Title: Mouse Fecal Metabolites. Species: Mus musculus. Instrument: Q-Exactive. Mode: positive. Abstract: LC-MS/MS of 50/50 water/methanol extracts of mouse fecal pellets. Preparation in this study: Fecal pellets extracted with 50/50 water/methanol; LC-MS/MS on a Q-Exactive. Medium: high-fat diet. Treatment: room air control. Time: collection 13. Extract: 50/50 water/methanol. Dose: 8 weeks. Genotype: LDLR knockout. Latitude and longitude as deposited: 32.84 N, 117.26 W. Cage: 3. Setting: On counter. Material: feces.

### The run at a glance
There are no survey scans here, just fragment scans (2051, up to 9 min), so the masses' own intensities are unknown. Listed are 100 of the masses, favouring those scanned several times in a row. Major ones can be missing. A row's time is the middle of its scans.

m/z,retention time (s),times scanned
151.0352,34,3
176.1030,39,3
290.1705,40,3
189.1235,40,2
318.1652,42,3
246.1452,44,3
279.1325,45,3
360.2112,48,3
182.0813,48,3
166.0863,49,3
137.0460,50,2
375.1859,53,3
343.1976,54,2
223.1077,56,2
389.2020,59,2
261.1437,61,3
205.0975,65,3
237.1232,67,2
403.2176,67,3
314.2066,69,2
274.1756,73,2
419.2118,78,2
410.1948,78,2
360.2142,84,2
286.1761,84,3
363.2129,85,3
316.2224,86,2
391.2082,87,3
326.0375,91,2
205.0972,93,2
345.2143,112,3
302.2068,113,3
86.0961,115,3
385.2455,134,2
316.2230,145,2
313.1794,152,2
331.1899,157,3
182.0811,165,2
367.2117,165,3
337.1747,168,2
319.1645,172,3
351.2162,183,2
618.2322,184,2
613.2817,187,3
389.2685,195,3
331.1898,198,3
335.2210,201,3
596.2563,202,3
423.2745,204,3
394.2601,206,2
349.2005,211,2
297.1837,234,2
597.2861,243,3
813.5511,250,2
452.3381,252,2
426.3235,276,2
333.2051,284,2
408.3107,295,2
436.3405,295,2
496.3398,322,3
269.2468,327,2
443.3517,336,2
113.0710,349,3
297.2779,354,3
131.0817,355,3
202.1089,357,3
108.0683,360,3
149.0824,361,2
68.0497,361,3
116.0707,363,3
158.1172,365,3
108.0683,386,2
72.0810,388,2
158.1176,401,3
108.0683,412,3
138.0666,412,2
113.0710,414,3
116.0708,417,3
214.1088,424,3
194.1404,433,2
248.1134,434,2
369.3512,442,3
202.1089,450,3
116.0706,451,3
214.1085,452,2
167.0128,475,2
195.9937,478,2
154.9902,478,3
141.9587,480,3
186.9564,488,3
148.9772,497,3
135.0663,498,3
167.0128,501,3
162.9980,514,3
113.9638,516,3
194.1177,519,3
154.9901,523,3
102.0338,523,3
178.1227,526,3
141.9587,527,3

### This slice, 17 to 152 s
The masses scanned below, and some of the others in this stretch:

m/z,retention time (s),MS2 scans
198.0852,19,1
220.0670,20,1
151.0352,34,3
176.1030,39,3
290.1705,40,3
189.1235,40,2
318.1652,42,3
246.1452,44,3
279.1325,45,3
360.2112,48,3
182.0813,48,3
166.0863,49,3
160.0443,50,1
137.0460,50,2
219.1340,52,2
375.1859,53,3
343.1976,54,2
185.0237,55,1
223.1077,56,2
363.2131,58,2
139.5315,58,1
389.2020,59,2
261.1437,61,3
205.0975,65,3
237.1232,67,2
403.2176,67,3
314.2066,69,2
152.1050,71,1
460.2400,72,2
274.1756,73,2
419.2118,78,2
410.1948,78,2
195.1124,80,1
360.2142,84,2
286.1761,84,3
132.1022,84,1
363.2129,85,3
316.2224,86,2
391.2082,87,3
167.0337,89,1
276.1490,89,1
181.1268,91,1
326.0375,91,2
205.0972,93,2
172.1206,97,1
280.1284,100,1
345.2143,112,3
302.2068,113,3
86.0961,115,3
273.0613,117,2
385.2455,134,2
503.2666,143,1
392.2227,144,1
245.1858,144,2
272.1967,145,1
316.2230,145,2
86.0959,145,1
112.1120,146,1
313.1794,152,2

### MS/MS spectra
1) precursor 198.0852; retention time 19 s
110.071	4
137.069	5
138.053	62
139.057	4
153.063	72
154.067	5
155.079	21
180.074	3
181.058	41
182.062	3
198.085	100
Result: [M+Na]+, C6H13N3O3, NC(=O)NCCCC(N)C(=O)O, Citrulline [level 2].
Annotated peaks:
- 137.069 C5H10N2NaO+ (CH3NO2 lost)
- 138.053 C5H9NNaO2+ (CH4N2O lost)
- 153.063 C5H10N2NaO2+ (CH3NO lost)
- 155.079 C5H12N2NaO2+ (HNCO lost)
- 180.074 C6H11N3NaO2+ (H2O lost)
- 181.058 C6H10N2NaO3+ (NH3 lost)
- 198.085 C6H13N3NaO3+ precursor

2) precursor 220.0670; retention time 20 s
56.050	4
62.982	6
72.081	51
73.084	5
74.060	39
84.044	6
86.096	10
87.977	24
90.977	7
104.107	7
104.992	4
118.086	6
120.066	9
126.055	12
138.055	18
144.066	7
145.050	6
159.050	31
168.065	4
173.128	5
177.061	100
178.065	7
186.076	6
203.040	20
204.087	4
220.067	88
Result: Elutes with scan 1, and together they fit one molecule, C6H13N3O3, as [M+Na]+ there and [M+2Na-H]+ here. From this scan alone: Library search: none. No formula scored well. Neutral losses: NH3 to 203.040, HNCO to 177.061.

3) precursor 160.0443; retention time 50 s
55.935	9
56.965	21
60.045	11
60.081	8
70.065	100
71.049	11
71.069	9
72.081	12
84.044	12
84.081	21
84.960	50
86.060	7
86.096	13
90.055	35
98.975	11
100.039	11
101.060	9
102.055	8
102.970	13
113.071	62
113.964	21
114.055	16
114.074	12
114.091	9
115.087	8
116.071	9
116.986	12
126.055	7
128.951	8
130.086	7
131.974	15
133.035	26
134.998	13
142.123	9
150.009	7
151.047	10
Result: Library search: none. No formula scored well. Neutral losses: HCN to 133.035. Small ions: 114.055 C5H8NO2+, 102.055 C4H8NO2+, 100.039 C4H6NO2+, 90.055 C3H8NO2+, 86.060 C4H8NO+, 84.081 C5H10N+, 84.044 C4H6NO+, 72.081 C4H10N+, 70.065 C4H8N+, 60.045 C2H6NO+. Possible markers: 84.081 (lysine or pipecolate immonium), 70.065 (proline immonium).

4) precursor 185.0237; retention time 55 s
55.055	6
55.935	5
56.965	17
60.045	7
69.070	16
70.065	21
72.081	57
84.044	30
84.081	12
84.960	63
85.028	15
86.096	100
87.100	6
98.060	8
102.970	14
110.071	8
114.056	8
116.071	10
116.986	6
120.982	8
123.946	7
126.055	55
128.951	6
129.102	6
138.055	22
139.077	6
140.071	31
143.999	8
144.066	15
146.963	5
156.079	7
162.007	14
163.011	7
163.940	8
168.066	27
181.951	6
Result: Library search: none. No formula scored well. Small ions: 60.045 C2H6NO+.

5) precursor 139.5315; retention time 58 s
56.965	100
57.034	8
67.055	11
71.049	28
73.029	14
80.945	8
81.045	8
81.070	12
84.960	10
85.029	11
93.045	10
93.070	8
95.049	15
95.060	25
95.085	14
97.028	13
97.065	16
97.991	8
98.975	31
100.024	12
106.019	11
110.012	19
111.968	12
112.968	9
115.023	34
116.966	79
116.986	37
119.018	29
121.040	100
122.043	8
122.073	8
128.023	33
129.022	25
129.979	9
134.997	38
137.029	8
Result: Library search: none. No formula scored well.

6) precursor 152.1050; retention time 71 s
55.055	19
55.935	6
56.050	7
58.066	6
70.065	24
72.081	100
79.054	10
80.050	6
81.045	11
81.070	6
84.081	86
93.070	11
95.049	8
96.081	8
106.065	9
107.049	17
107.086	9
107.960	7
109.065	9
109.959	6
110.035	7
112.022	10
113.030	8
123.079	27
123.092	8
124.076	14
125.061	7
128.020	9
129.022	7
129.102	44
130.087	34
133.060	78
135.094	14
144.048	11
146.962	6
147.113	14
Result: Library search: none. No formula scored well. Small ions: 123.092 C7H11N2+, 106.065 C7H8N+, 96.081 C6H10N+, 84.081 C5H10N+, 81.045 C4H5N2+, 80.050 C5H6N+, 72.081 C4H10N+, 70.065 C4H8N+, 58.066 C3H8N+, 56.050 C3H6N+, 55.055 C4H7+. Possible markers: 84.081 (lysine or pipecolate immonium), 70.065 (proline immonium).

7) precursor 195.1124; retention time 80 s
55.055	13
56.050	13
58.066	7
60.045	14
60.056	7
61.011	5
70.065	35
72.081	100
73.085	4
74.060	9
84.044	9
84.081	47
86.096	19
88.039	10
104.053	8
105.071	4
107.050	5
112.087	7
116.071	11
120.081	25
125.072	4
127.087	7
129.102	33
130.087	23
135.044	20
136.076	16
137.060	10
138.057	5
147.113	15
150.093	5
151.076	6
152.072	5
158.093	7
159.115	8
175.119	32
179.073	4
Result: Ion C10H15N2O2+, likely [M+H]+ of C10H14N2O2; structure open.
Annotated peaks:
- 55.055 C4H7+
- 56.050 C3H6N+
- 58.066 C3H8N+
- 60.045 C2H6NO+
- 70.065 C4H8N+
- 72.081 C4H10N+
- 74.060 C3H8NO+
- 84.044 C4H6NO+
- 84.081 C5H10N+
- 86.096 C5H12N+
- 88.039 C3H6NO2+
- 116.071 C5H10NO2+ (C5H5N lost)
- 120.081 C8H10N+ (C2H5NO2 lost)
- 127.087 C6H11N2O+ (C4H4O lost)
- 129.102 C6H13N2O+ (C4H2O lost)
- 130.087 C6H12NO2+ (C4H3N lost)
- 135.044 C8H7O2+ (C2H8N2 lost)
- 136.076 C8H10NO+ (C2H5NO lost)
- 137.060 C8H9O2+ (C2H6N2 lost)
- 151.076 C9H11O2+ (CH4N2 lost)

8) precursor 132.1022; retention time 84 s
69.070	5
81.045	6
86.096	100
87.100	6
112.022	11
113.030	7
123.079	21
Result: Tentatively Leucine, CC(C)CC(N)C(=O)O or a related isomer (C6H13NO2, [M+H]+).
Annotated peaks:
- 69.070 C5H9+ (CH5NO2 lost)
- 86.096 C5H12N+ (CH2O2 lost)

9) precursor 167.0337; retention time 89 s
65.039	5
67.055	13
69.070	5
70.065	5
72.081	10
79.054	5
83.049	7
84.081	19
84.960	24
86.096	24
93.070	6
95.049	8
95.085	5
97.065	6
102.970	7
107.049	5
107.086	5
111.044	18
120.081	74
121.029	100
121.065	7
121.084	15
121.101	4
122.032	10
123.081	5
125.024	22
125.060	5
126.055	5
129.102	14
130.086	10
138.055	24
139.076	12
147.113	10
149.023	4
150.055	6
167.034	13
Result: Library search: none. No formula scored well. Neutral losses: C2H2O to 125.024, CH2O2 to 121.029. Small ions: 67.055 C5H7+, 65.039 C5H5+.

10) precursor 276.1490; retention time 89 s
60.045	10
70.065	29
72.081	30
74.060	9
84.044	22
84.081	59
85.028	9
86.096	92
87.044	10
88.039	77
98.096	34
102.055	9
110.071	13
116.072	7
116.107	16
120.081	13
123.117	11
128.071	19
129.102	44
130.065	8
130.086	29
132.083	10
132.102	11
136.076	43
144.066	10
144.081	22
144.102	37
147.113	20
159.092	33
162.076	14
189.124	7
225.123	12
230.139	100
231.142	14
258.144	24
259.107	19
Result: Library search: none. No formula scored well. Small ions: 159.092 C10H11N2+, 144.081 C10H10N+, 130.065 C9H8N+, 123.117 C9H15+, 120.081 C8H10N+, 102.055 C4H8NO2+, 98.096 C6H12N+, 88.039 C3H6NO2+, 87.044 C4H7O2+, 86.096 C5H12N+, 85.028 C4H5O2+, 84.081 C5H10N+, 84.044 C4H6NO+, 74.060 C3H8NO+, 72.081 C4H10N+, 70.065 C4H8N+, 60.045 C2H6NO+. Possible markers: 159.092 (tryptophan immonium), 86.096 (leucine or isoleucine immonium), 84.081 (lysine or pipecolate immonium).

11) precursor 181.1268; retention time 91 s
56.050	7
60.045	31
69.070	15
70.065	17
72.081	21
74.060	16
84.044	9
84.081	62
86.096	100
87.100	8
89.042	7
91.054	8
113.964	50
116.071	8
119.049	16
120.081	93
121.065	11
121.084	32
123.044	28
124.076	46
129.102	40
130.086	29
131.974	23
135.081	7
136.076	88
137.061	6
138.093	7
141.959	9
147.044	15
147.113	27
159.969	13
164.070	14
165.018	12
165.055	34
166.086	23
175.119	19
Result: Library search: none. No formula scored well.

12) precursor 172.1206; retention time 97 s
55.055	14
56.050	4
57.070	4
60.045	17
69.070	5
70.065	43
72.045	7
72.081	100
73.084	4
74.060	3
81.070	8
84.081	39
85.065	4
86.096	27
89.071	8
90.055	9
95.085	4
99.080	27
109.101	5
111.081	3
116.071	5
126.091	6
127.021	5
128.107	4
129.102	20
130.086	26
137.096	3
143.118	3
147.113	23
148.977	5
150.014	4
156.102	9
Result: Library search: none. No formula scored well. Small ions: 89.071 C3H9N2O+.

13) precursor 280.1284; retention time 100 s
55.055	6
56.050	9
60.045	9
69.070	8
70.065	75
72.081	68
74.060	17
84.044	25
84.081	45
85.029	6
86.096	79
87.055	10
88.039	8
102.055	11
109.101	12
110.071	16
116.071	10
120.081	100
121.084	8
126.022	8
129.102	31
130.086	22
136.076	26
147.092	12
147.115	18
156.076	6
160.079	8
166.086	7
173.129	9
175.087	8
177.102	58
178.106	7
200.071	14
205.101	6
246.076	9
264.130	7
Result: Tentatively asparaginyl-phenylalanine, NC(=O)CC(N)C(=O)NC(Cc1ccccc1)C(=O)O or a related isomer (C13H17N3O4, [M+H]+).
Annotated peaks:
- 55.055 C4H7+
- 56.050 C3H6N+
- 60.045 C2H6NO+
- 69.070 C5H9+
- 70.065 C4H8N+
- 72.081 C4H10N+
- 74.060 C3H8NO+
- 84.044 C4H6NO+
- 84.081 C5H10N+
- 85.029 C4H5O2+
- 86.096 C5H12N+
- 87.055 C3H7N2O+
- 88.039 C3H6NO2+
- 102.055 C4H8NO2+
- 109.101 C8H13+
- 110.071 C5H8N3+
- 116.071 C5H10NO2+
- 120.081 C8H10N+
- 129.102 C6H13N2O+
- 130.086 C6H12NO2+
- 136.076 C8H10NO+
- 147.092 C9H11N2+
- 156.076 C6H10N3O2+
- 166.086 C9H12NO2+
- 175.087 C10H11N2O+
- 177.102 C10H13N2O+
- 200.071 C12H10NO2+

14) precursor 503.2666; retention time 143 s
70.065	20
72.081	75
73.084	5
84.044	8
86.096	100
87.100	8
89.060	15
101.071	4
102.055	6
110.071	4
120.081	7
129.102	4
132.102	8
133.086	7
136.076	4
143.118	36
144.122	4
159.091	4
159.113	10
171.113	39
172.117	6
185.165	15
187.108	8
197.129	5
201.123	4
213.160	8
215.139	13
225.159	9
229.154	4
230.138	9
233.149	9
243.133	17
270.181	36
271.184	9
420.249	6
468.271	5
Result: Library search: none. No formula scored well. Small ions: 120.081 C8H10N+, 102.055 C4H8NO2+, 89.060 C4H9O2+, 86.096 C5H12N+, 84.044 C4H6NO+, 72.081 C4H10N+, 70.065 C4H8N+. Possible markers: 86.096 (leucine or isoleucine immonium), 70.065 (proline immonium).

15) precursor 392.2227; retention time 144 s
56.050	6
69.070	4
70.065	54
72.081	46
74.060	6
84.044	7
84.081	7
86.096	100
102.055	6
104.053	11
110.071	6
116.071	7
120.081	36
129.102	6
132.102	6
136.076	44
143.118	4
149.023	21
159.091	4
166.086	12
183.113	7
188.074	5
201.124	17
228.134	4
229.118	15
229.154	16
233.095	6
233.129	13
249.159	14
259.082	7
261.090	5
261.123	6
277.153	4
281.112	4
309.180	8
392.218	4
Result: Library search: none. No formula scored well. Small ions: 120.081 C8H10N+, 116.071 C5H10NO2+, 102.055 C4H8NO2+, 86.096 C5H12N+, 84.081 C5H10N+, 84.044 C4H6NO+, 74.060 C3H8NO+, 72.081 C4H10N+, 70.065 C4H8N+, 56.050 C3H6N+. Possible markers: 120.081 (phenylalanine immonium), 86.096 (leucine or isoleucine immonium), 70.065 (proline immonium).

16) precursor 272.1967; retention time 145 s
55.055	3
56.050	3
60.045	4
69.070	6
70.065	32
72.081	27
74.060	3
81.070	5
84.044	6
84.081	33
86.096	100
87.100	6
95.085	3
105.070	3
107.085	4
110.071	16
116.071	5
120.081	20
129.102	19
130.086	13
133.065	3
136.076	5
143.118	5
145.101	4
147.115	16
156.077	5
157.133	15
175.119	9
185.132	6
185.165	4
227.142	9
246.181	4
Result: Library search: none. Formula candidates: C13H26N3O3+, score 0.20. Small ions: 120.081 C8H10N+, 116.071 C5H10NO2+, 86.096 C5H12N+, 84.081 C5H10N+, 84.044 C4H6NO+, 72.081 C4H10N+, 70.065 C4H8N+, 69.070 C5H9+. Possible markers: 120.081 (phenylalanine immonium), 86.096 (leucine or isoleucine immonium), 84.081 (lysine or pipecolate immonium).

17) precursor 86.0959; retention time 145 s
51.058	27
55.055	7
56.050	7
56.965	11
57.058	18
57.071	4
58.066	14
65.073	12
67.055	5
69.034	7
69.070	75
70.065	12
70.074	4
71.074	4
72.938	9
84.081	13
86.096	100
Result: The ion is C5H12N+. Possibly formed in the source.
Annotated peaks:
- 55.055 C4H7+ (CH5N lost)
- 56.050 C3H6N+ (C2H6 lost)
- 57.071 C4H9+ (CH3N lost)
- 58.066 C3H8N+ (C2H4 lost)
- 69.070 C5H9+ (NH3 lost)
- 70.065 C4H8N+ (CH4 lost)
- 86.096 C5H12N+ precursor

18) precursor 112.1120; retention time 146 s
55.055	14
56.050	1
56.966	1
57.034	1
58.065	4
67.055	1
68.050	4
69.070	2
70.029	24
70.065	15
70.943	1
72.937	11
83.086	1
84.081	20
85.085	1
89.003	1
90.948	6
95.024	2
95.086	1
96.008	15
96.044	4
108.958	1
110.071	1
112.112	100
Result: Best ion formula, uncertain: C7H14N+. This ion alone may not settle the call.

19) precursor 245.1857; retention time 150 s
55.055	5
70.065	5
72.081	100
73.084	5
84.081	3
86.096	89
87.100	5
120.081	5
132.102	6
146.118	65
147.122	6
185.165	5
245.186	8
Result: Ion C12H25N2O3+, likely [M+H]+ of C12H24N2O3; structure open.
Annotated peaks:
- 55.055 C4H7+
- 70.065 C4H8N+
- 72.081 C4H10N+
- 86.096 C5H12N+
- 120.081 C8H10N+
- 132.102 C6H14NO2+
- 146.118 C7H16NO2+ (C5H9NO lost)
- 185.165 C10H21N2O+ (C2H4O2 lost)
- 245.186 C12H25N2O3+ precursor

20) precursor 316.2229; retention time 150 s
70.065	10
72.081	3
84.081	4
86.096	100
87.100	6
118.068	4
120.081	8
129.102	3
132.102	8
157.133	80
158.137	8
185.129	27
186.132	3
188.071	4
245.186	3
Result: Ion C15H30N3O4+, likely [M+H]+ of C15H29N3O4; structure open.
Annotated peaks:
- 70.065 C4H8N+
- 84.081 C5H10N+
- 86.096 C5H12N+
- 120.081 C8H10N+
- 132.102 C6H14NO2+
- 157.133 C8H17N2O+
- 185.129 C9H17N2O2+
Candidates for C15H29N3O4 [M+H]+, with the chance of each:
- Ala-Ile-Ile, CCC(C)C(NC(=O)C(NC(=O)C(C)N)C(C)CC)C(=O)O 0.08
- Ala-Ile-Leu, CCC(C)C(NC(=O)C(C)N)C(=O)NC(CC(C)C)C(=O)O 0.06
- Ala-Leu-Ile, CCC(C)C(NC(=O)C(CC(C)C)NC(=O)C(C)N)C(=O)O 0.05
- Ala-Leu-Leu, CC(C)CC(NC(=O)C(CC(C)C)NC(=O)C(C)N)C(=O)O 0.03
- something else 0.78

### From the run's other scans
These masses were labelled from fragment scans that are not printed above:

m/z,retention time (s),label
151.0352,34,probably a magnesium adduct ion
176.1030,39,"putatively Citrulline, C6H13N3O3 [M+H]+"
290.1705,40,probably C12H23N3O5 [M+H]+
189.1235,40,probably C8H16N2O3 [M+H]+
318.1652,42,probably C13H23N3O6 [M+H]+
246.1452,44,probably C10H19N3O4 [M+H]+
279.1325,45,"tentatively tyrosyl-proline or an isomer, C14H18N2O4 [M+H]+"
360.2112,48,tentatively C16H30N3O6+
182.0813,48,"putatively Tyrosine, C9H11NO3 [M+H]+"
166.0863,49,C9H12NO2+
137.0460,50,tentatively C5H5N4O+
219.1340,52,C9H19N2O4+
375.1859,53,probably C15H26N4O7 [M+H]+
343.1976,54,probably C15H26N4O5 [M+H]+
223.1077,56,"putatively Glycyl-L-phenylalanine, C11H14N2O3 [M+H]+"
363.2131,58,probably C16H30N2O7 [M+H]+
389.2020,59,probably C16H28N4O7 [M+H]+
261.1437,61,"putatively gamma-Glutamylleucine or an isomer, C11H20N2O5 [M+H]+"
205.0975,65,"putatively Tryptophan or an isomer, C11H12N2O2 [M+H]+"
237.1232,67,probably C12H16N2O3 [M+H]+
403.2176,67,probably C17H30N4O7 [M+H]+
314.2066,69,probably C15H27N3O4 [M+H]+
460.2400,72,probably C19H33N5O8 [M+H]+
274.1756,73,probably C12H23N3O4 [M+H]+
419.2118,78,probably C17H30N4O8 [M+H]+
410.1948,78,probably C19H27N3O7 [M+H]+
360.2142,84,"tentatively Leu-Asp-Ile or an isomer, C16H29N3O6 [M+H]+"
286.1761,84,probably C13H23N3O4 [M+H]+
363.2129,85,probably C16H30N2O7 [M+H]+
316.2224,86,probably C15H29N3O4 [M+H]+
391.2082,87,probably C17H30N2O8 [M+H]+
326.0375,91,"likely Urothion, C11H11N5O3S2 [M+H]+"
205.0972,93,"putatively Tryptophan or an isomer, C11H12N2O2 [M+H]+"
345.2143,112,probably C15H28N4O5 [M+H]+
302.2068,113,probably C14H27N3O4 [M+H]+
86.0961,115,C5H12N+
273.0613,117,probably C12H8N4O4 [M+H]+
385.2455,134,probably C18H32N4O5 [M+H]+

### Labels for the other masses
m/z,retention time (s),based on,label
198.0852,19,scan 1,"putatively Citrulline, C6H13N3O3 [M+Na]+"
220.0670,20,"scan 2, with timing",probably [M+2Na-H]+ of the molecule that gives 198.0852 (putatively Citrulline)
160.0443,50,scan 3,unassigned
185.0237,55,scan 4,unassigned
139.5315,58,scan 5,unassigned
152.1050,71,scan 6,unassigned
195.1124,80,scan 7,probably C10H14N2O2 [M+H]+
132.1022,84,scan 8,"tentatively Leucine or an isomer, C6H13NO2 [M+H]+"
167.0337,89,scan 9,unassigned
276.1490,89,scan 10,unassigned
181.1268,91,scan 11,unassigned
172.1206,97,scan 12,unassigned
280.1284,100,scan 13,"tentatively asparaginyl-phenylalanine or an isomer, C13H17N3O4 [M+H]+"
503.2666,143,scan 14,unassigned
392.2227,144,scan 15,unassigned
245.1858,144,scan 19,probably C12H24N2O3 [M+H]+
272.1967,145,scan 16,unassigned
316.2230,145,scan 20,probably C15H29N3O4 [M+H]+
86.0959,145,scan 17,C5H12N+
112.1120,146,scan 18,tentatively C7H14N+
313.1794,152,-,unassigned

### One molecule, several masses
- At 19 s, 2 masses probably come from one molecule, putatively Citrulline (C6H13N3O3): 198.0852 [M+Na]+ and 220.0670 [M+2Na-H]+.